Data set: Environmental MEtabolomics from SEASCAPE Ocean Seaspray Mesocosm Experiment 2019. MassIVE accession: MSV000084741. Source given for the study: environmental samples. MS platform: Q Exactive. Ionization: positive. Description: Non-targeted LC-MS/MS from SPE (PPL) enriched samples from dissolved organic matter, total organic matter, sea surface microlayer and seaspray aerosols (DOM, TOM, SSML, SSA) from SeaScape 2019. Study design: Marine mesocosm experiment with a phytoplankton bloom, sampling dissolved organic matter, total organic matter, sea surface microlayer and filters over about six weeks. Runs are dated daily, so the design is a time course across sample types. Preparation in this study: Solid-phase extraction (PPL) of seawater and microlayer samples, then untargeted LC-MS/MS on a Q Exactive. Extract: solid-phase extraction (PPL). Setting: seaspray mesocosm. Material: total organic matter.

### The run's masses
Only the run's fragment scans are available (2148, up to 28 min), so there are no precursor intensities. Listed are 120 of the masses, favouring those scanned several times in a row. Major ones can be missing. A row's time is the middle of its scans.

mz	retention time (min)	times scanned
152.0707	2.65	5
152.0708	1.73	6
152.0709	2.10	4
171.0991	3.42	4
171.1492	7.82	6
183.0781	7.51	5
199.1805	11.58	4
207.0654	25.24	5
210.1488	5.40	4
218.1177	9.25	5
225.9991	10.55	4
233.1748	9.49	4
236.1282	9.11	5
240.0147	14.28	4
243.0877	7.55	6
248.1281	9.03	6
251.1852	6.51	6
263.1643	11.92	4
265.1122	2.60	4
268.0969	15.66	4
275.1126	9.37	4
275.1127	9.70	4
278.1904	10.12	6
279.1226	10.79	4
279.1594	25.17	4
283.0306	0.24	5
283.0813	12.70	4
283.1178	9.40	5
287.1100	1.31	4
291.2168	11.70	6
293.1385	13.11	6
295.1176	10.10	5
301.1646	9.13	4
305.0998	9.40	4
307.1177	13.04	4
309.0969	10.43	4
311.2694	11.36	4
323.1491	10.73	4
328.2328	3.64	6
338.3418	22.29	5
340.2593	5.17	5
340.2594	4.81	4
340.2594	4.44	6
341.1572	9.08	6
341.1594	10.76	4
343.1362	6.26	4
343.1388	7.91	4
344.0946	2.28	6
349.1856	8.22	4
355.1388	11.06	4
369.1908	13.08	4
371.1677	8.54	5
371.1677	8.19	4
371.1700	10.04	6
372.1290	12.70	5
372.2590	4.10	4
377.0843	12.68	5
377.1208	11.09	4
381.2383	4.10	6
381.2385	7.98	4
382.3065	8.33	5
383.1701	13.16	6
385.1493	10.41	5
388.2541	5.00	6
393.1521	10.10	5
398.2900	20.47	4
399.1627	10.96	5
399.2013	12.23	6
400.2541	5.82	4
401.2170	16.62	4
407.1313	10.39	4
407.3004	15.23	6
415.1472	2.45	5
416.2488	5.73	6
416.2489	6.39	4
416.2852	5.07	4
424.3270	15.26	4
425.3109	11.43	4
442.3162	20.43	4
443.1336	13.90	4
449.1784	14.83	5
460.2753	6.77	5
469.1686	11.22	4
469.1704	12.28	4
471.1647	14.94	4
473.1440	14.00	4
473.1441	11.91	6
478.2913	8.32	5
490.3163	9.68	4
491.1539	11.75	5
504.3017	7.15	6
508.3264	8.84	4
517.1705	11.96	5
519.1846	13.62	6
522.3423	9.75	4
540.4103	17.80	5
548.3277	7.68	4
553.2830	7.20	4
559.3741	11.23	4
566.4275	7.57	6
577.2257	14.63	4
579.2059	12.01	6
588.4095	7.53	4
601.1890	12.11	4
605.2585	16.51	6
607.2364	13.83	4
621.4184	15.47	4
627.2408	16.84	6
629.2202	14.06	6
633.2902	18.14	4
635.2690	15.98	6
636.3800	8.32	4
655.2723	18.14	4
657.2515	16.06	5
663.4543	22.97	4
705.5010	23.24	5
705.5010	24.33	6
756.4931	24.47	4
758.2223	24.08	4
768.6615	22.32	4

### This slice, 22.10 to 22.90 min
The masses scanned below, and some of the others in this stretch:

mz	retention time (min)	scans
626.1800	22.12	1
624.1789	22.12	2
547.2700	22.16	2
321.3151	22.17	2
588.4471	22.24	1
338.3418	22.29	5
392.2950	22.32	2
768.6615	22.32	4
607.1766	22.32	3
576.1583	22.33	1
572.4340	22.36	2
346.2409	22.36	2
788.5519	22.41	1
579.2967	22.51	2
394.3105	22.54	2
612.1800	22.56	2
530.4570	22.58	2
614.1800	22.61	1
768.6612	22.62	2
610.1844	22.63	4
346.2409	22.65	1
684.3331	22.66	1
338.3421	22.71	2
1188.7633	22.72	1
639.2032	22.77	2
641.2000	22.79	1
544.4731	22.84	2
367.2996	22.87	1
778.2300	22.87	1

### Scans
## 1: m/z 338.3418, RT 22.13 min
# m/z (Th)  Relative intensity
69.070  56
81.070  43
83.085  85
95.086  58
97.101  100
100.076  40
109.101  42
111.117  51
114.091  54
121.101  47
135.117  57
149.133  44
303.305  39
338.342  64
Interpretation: [M+H]+ of FA 22:1 amide, C22H43NO; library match, given at the level the spectrum supports.
Peak formulas, by exact mass: 69.070 C5H9+; 81.070 C6H9+; 83.085 C6H11+; 95.086 C7H11+; 97.101 C7H13+; 100.076 C5H10NO+; 109.101 C8H13+; 111.117 C8H15+; 114.091 C6H12NO+; 121.101 C9H13+; 135.117 C10H15+; 149.133 C11H17+; 303.305 C22H39+ loss of H2O + NH3; 338.342 C22H44NO+ (precursor)

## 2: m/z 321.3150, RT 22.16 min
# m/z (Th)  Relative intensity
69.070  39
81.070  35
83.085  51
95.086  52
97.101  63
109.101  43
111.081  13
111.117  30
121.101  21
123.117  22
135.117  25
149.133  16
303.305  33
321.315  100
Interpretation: Ion formula C22H41O+; adduct and structure open. Confidence 1.00. Class: Fatty Acyls.
Peak formulas, by exact mass: 69.070 C5H9+; 81.070 C6H9+; 83.085 C6H11+; 95.086 C7H11+; 97.101 C7H13+; 109.101 C8H13+; 111.081 C7H11O+; 111.117 C8H15+; 121.101 C9H13+; 123.117 C9H15+; 135.117 C10H15+; 149.133 C11H17+; 303.305 C22H39+ loss of H2O; 321.315 C22H41O+ (precursor)

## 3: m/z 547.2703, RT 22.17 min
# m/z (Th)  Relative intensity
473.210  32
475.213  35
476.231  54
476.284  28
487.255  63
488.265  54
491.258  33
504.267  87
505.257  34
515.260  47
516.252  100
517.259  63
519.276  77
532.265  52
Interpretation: Precursor loses CO to 519.276, CH2O to 517.259.

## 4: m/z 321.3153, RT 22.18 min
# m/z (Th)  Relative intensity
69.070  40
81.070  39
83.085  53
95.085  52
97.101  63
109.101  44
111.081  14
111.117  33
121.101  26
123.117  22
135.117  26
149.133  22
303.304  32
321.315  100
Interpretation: Ion formula C22H41O+; adduct and structure open. Confidence 0.99.
Peak formulas, by exact mass: 69.070 C5H9+; 81.070 C6H9+; 83.085 C6H11+; 95.085 C7H11+; 97.101 C7H13+; 109.101 C8H13+; 111.081 C7H11O+; 111.117 C8H15+; 121.101 C9H13+; 123.117 C9H15+; 135.117 C10H15+; 149.133 C11H17+; 303.304 C22H39+ loss of H2O; 321.315 C22H41O+ (precursor)

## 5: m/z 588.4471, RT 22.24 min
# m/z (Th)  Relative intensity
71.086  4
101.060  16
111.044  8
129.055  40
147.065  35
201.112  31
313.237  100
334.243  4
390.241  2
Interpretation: Likely formula C32H58O8 ([M+NH4]+, ion C32H62NO8+). Confidence 0.97.
Peak formulas, by exact mass: 101.060 C5H9O2+; 111.044 C6H7O2+; 129.055 C6H9O3+; 147.065 C6H11O4+; 201.112 C10H17O4+; 313.237 C18H33O4+

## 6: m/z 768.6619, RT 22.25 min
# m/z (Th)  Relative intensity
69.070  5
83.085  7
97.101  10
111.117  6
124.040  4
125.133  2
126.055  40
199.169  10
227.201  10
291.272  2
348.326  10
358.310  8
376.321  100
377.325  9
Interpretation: Best ion formula, uncertain: C48H86N3O4+. Confidence 0.57.
Peak formulas, by exact mass: 69.070 C5H9+; 83.085 C6H11+; 97.101 C7H13+; 111.117 C8H15+; 126.055 C6H8NO2+; 199.169 C12H23O2+; 227.201 C14H27O2+; 348.326 C23H42NO+; 358.310 C24H40NO+; 376.321 C24H42NO2+

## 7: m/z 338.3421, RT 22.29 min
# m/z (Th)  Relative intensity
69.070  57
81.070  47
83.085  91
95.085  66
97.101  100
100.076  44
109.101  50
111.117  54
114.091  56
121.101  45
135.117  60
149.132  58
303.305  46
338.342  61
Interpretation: FA 22:1 amide, C22H43NO, [M+H]+ (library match). Compound class: fatty acid amide.
Peak formulas, by exact mass: 69.070 C5H9+; 81.070 C6H9+; 83.085 C6H11+; 95.085 C7H11+; 97.101 C7H13+; 100.076 C5H10NO+; 109.101 C8H13+; 111.117 C8H15+; 114.091 C6H12NO+; 121.101 C9H13+; 135.117 C10H15+; 149.132 C11H17+; 303.305 C22H39+ loss of H2O + NH3; 338.342 C22H44NO+ (precursor)

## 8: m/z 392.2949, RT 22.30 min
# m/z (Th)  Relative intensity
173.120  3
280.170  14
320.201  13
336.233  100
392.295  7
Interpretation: Likely formula C27H37NO ([M+H]+, ion C27H38NO+). Confidence 0.84.
Peak formulas, by exact mass: 280.170 C19H22NO+; 320.201 C22H26NO+ loss of C5H12; 336.233 C23H30NO+ loss of C4H8; 392.295 C27H38NO+ (precursor)

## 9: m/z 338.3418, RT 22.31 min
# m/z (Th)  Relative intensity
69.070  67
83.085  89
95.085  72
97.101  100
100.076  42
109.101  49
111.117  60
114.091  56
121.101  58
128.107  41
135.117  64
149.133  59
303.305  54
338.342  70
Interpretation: Likely formula C22H43NO ([M+H]+, ion C22H44NO+). Confidence 0.96. Class: Fatty Acyls.
Peak formulas, by exact mass: 69.070 C5H9+; 83.085 C6H11+; 95.085 C7H11+; 97.101 C7H13+; 100.076 C5H10NO+; 109.101 C8H13+; 111.117 C8H15+; 114.091 C6H12NO+; 121.101 C9H13+; 128.107 C7H14NO+; 135.117 C10H15+; 149.133 C11H17+; 303.305 C22H39+ loss of H2O + NH3; 338.342 C22H44NO+ (precursor)

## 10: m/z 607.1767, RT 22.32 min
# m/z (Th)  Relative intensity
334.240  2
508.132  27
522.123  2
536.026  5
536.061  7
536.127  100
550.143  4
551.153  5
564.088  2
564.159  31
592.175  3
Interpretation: Formula candidates: C27H31N2O14+, score 0.21.

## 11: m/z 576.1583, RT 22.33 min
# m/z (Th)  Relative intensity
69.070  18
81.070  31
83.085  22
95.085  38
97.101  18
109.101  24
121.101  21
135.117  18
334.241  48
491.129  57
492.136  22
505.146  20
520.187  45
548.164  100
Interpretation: Precursor loses CO to 548.164. By mass alone: 135.117 C10H15+, 121.101 C9H13+, 109.101 C8H13+, 97.101 C7H13+, 95.085 C7H11+, 83.085 C6H11+, 81.070 C6H9+, 69.070 C5H9+.

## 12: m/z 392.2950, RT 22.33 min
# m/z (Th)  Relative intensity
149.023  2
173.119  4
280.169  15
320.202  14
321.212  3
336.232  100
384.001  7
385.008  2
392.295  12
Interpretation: Likely formula C27H37NO ([M+H]+, ion C27H38NO+). Confidence 0.77.
Peak formulas, by exact mass: 280.169 C19H22NO+; 336.232 C23H30NO+ loss of C4H8; 392.295 C27H38NO+ (precursor)

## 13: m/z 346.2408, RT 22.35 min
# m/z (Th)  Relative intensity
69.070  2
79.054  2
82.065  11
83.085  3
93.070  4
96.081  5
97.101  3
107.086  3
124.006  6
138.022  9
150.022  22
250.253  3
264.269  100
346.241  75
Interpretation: Ion formula C18H36NO3S+; adduct and structure open. Confidence 0.97.
Peak formulas, by exact mass: 82.065 C5H8N+; 96.081 C6H10N+; 124.006 C2H6NO3S+; 138.022 C3H8NO3S+; 150.022 C4H8NO3S+; 264.269 C18H34N+ loss of H2O3S; 346.241 C18H36NO3S+ (precursor)

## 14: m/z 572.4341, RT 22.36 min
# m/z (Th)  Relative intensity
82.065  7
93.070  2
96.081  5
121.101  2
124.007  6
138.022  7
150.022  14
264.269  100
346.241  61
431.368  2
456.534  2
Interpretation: Likely formula C32H61NO5S ([M+H]+, ion C32H62NO5S+). Confidence 0.77. Class: Fatty Acyls.
Ranked candidates: CCCCC=CCCCCCCCC(=O)NC(CS(=O)(=O)O)C(O)C=CCCCCCCCCCCCCC as [M+H]+ (43%); CCCCCCCCCCCCCC=CC(O)C(CS(=O)(=O)O)NC(=O)C(O)CCCCCCCCCCCC as [M+H-H2O]+ (8%); other (49%)
Peak formulas, by exact mass: 82.065 C5H8N+; 96.081 C6H10N+; 124.007 C2H6NO3S+; 138.022 C3H8NO3S+; 150.022 C4H8NO3S+; 264.269 C18H34N+; 346.241 C18H36NO3S+

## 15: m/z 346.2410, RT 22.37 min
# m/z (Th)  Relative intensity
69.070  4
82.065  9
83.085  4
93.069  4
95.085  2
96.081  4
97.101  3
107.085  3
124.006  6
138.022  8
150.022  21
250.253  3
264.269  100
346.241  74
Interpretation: Ion formula C18H36NO3S+; adduct and structure open. Confidence 0.97.
Peak formulas, by exact mass: 82.065 C5H8N+; 83.085 C6H11+; 96.081 C6H10N+; 124.006 C2H6NO3S+; 138.022 C3H8NO3S+; 150.022 C4H8NO3S+; 264.269 C18H34N+ loss of H2O3S; 346.241 C18H36NO3S+ (precursor)

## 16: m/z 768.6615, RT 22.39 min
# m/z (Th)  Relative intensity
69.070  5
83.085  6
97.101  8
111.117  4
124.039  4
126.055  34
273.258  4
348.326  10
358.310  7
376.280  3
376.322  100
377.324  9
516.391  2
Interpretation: Best ion formula, uncertain: C48H86N3O4+. Confidence 0.57.
Peak formulas, by exact mass: 69.070 C5H9+; 83.085 C6H11+; 97.101 C7H13+; 111.117 C8H15+; 126.055 C6H8NO2+; 273.258 C20H33+; 348.326 C23H42NO+; 358.310 C24H40NO+; 376.322 C24H42NO2+

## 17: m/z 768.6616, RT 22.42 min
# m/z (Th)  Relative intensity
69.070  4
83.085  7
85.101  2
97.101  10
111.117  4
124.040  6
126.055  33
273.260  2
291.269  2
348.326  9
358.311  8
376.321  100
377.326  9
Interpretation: Best ion formula, uncertain: C48H86N3O4+. Confidence 0.57.
Peak formulas, by exact mass: 69.070 C5H9+; 83.085 C6H11+; 97.101 C7H13+; 124.040 C6H6NO2+; 126.055 C6H8NO2+; 348.326 C23H42NO+; 358.311 C24H40NO+; 376.321 C24H42NO2+

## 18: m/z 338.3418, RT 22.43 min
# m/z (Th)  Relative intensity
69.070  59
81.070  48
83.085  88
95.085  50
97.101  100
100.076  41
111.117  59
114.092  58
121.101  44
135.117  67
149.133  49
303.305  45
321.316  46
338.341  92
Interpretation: FA 22:1 amide, C22H43NO, [M+H]+ (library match).
Peak formulas, by exact mass: 69.070 C5H9+; 81.070 C6H9+; 83.085 C6H11+; 95.085 C7H11+; 97.101 C7H13+; 100.076 C5H10NO+; 111.117 C8H15+; 114.092 C6H12NO+; 121.101 C9H13+; 135.117 C10H15+; 149.133 C11H17+; 303.305 C22H39+ loss of H2O + NH3; 338.341 C22H44NO+ (precursor)

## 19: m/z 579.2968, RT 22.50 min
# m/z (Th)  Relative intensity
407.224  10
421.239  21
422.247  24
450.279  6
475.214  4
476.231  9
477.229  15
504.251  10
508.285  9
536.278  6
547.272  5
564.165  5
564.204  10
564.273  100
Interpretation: Likely formula C35H38N4O4 ([M+H]+, ion C35H39N4O4+). Confidence 0.92.
Ranked candidates for C35H38N4O4 [M+H]+: CCC1=C(C)C2=NC1=CC1=C(C)C3=C(O)CC(=C4NC(=C(C)C5=NC(=C2)C(C(C)=O)=C5C)C(C)C4CCC(=O)OC)C3=N1 (12%); CCC(O)=C1C2=NC(=C1C)C=C1NC(=C3CC(=O)C4=C(C)C(=CC5=NC(=C2)C(C)=C5CC)N=C34)C(CCC(=O)OC)C1C (6%); other (82%)
Peak formulas, by exact mass: 407.224 C29H29NO+•; 421.239 C28H29N4+; 422.247 C30H32NO+; 450.279 C32H36NO+; 477.229 C30H29N4O2+; 508.285 C34H38NO3+ loss of CHN3O; 547.272 C34H35N4O3+ loss of CH4O; 564.273 C34H36N4O4+•

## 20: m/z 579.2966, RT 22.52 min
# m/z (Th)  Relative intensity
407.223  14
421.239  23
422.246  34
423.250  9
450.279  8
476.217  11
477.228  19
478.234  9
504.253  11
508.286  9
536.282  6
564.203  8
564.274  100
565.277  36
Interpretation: Likely formula C35H38N4O4 ([M+H]+, ion C35H39N4O4+). Confidence 0.92. Class: Tetrapyrroles and derivatives.
Ranked candidates for C35H38N4O4 [M+H]+: CCC1=C(C)C2=NC1=CC1=C(C)C3=C(O)CC(=C4NC(=C(C)C5=NC(=C2)C(C(C)=O)=C5C)C(C)C4CCC(=O)OC)C3=N1 (12%); CCC(O)=C1C2=NC(=C1C)C=C1NC(=C3CC(=O)C4=C(C)C(=CC5=NC(=C2)C(C)=C5CC)N=C34)C(CCC(=O)OC)C1C (6%); other (82%)
Peak formulas, by exact mass: 407.223 C27H27N4+; 421.239 C28H29N4+; 450.279 C32H36NO+; 477.228 C30H29N4O2+; 504.253 C34H34NO3+ loss of CH5N3O; 508.286 C34H38NO3+ loss of CHN3O; 564.274 C34H36N4O4+•

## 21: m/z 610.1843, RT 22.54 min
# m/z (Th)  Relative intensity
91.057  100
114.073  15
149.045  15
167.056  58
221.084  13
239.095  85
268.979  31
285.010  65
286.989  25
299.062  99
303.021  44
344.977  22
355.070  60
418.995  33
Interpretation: Likely siloxane background ion. Confidence 0.95.

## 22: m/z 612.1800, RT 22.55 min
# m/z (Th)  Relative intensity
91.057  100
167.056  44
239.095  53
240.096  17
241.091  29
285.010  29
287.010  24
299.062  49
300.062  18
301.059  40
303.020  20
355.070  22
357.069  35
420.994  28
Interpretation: Likely siloxane background ion. This scan alone may not settle the call. Confidence 0.93.

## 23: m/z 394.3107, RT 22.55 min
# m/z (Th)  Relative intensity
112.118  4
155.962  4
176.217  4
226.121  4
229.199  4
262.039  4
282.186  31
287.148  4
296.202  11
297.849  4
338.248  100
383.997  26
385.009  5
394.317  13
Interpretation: Precursor loses C4H8 to 338.248. Formula candidates: C27H40NO+, score 0.42.

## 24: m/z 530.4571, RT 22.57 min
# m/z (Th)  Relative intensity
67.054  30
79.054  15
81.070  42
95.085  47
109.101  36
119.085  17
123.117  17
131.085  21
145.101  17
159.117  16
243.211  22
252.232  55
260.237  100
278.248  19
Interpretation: Likely formula C34H59NO3 ([M+H]+, ion C34H60NO3+). Confidence 0.82. Class: Fatty Acyls.
Peak formulas, by exact mass: 67.054 C5H7+; 79.054 C6H7+; 81.070 C6H9+; 95.085 C7H11+; 109.101 C8H13+; 119.085 C9H11+; 123.117 C9H15+; 131.085 C10H11+; 145.101 C11H13+; 159.117 C12H15+; 243.211 C18H27+; 252.232 C16H30NO+; 260.237 C18H30N+; 278.248 C18H32NO+

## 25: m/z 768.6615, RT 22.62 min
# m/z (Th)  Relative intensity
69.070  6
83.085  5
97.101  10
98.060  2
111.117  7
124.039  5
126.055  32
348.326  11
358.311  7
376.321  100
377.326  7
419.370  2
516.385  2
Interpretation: Best ion formula, uncertain: C48H86N3O4+. Confidence 0.57.
Peak formulas, by exact mass: 69.070 C5H9+; 83.085 C6H11+; 97.101 C7H13+; 111.117 C8H15+; 124.039 C6H6NO2+; 126.055 C6H8NO2+; 348.326 C23H42NO+; 358.311 C24H40NO+; 376.321 C24H42NO2+

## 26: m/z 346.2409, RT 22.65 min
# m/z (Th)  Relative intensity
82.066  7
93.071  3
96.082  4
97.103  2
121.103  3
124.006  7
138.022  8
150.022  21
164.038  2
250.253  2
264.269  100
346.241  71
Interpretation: Ion formula C18H36NO3S+; adduct and structure open. Confidence 0.97.
Peak formulas, by exact mass: 124.006 C2H6NO3S+; 138.022 C3H8NO3S+; 150.022 C4H8NO3S+; 264.269 C18H34N+ loss of H2O3S; 346.241 C18H36NO3S+ (precursor)

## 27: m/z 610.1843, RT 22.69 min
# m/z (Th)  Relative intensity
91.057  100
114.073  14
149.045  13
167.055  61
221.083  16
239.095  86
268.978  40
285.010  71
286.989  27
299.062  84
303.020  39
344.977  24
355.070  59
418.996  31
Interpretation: Likely siloxane background ion. Confidence 0.95.

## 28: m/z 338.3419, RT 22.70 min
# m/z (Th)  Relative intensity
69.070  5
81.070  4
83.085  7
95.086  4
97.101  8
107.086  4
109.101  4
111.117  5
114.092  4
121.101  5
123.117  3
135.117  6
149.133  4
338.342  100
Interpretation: Tentatively the lipid FA 22:1 amide (C22H43NO, [M+H]+). Confidence 0.56.
Peak formulas, by exact mass: 69.070 C5H9+; 81.070 C6H9+; 83.085 C6H11+; 95.086 C7H11+; 97.101 C7H13+; 107.086 C8H11+; 109.101 C8H13+; 111.117 C8H15+; 114.092 C6H12NO+; 121.101 C9H13+; 123.117 C9H15+; 135.117 C10H15+; 149.133 C11H17+; 338.342 C22H44NO+ (precursor)

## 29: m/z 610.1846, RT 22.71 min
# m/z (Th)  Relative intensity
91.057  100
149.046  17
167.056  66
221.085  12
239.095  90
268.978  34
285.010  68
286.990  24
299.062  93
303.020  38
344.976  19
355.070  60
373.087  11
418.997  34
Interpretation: Likely siloxane background ion. Confidence 0.95.

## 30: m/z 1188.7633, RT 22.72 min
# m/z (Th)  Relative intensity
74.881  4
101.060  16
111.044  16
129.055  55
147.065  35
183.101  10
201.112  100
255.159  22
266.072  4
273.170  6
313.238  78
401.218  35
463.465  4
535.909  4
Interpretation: By mass alone: 147.065 C6H11O4+, 129.055 C6H9O3+, 111.044 C6H7O2+, 101.060 C5H9O2+.

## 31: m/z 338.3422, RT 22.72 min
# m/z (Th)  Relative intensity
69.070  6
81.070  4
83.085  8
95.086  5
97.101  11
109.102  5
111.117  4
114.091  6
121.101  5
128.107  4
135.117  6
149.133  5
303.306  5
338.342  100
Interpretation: [M+H]+ of C22H43NO. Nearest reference: FA 22:1 amide; the fit is partial.
Peak formulas, by exact mass: 69.070 C5H9+; 81.070 C6H9+; 83.085 C6H11+; 95.086 C7H11+; 97.101 C7H13+; 109.102 C8H13+; 111.117 C8H15+; 114.091 C6H12NO+; 121.101 C9H13+; 128.107 C7H14NO+; 135.117 C10H15+; 149.133 C11H17+; 338.342 C22H44NO+ (precursor)

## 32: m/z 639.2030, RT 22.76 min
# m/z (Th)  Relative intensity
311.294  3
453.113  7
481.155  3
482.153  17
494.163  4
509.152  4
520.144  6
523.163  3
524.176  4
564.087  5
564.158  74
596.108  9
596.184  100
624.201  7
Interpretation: Formula candidates: C28H35N2O15+, score 0.23.

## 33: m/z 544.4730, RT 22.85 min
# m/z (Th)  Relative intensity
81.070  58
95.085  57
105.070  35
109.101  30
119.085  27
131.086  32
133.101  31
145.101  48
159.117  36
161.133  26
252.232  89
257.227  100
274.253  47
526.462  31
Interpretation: Ion formula C35H62NO3+; adduct and structure open. Confidence 0.97.
Peak formulas, by exact mass: 81.070 C6H9+; 95.085 C7H11+; 105.070 C8H9+; 109.101 C8H13+; 119.085 C9H11+; 131.086 C10H11+; 133.101 C10H13+; 145.101 C11H13+; 159.117 C12H15+; 161.133 C12H17+; 252.232 C16H30NO+; 257.227 C19H29+; 274.253 C19H32N+; 526.462 C35H60NO2+ loss of H2O

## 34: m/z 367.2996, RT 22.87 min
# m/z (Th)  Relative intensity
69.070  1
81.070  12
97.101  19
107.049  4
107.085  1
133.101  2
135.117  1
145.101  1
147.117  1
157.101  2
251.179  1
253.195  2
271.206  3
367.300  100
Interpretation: Ion formula C26H39O+; adduct and structure open. Confidence 1.00.
Peak formulas, by exact mass: 69.070 C5H9+; 81.070 C6H9+; 97.101 C7H13+; 107.049 C7H7O+; 107.085 C8H11+; 133.101 C10H13+; 135.117 C10H15+; 145.101 C11H13+; 147.117 C11H15+; 157.101 C12H13+; 251.179 C19H23+; 253.195 C19H25+; 271.206 C19H27O+ loss of C7H12; 367.300 C26H39O+ (precursor)

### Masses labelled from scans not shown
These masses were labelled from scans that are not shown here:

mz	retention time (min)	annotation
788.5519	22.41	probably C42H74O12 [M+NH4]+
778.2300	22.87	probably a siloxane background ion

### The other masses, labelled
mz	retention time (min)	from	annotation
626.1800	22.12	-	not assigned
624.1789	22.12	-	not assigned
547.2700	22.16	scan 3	not assigned
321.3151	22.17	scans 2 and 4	C22H41O+
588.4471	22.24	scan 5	probably C32H58O8 [M+NH4]+
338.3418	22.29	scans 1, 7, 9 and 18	putatively FA 22:1 amide, C22H43NO [M+H]+, usually a lab contaminant
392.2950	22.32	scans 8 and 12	probably C27H37NO [M+H]+
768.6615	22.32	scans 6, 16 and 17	tentatively C48H86N3O4+
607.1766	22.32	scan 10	not assigned
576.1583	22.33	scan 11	not assigned
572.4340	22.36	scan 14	probably C32H61NO5S [M+H]+
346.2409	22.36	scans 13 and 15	C18H36NO3S+
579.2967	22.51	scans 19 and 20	probably C35H38N4O4 [M+H]+
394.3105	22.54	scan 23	not assigned
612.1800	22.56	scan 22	probably a siloxane background ion
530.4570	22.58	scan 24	probably C34H59NO3 [M+H]+
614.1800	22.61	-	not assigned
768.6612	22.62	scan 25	tentatively C48H86N3O4+
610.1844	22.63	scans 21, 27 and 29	probably a siloxane background ion
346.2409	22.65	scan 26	C18H36NO3S+
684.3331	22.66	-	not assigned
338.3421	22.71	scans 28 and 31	tentatively FA 22:1 amide, C22H43NO [M+H]+, usually a lab contaminant
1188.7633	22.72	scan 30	not assigned
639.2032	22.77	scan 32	not assigned
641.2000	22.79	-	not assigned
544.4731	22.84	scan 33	C35H62NO3+
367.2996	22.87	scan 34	C26H39O+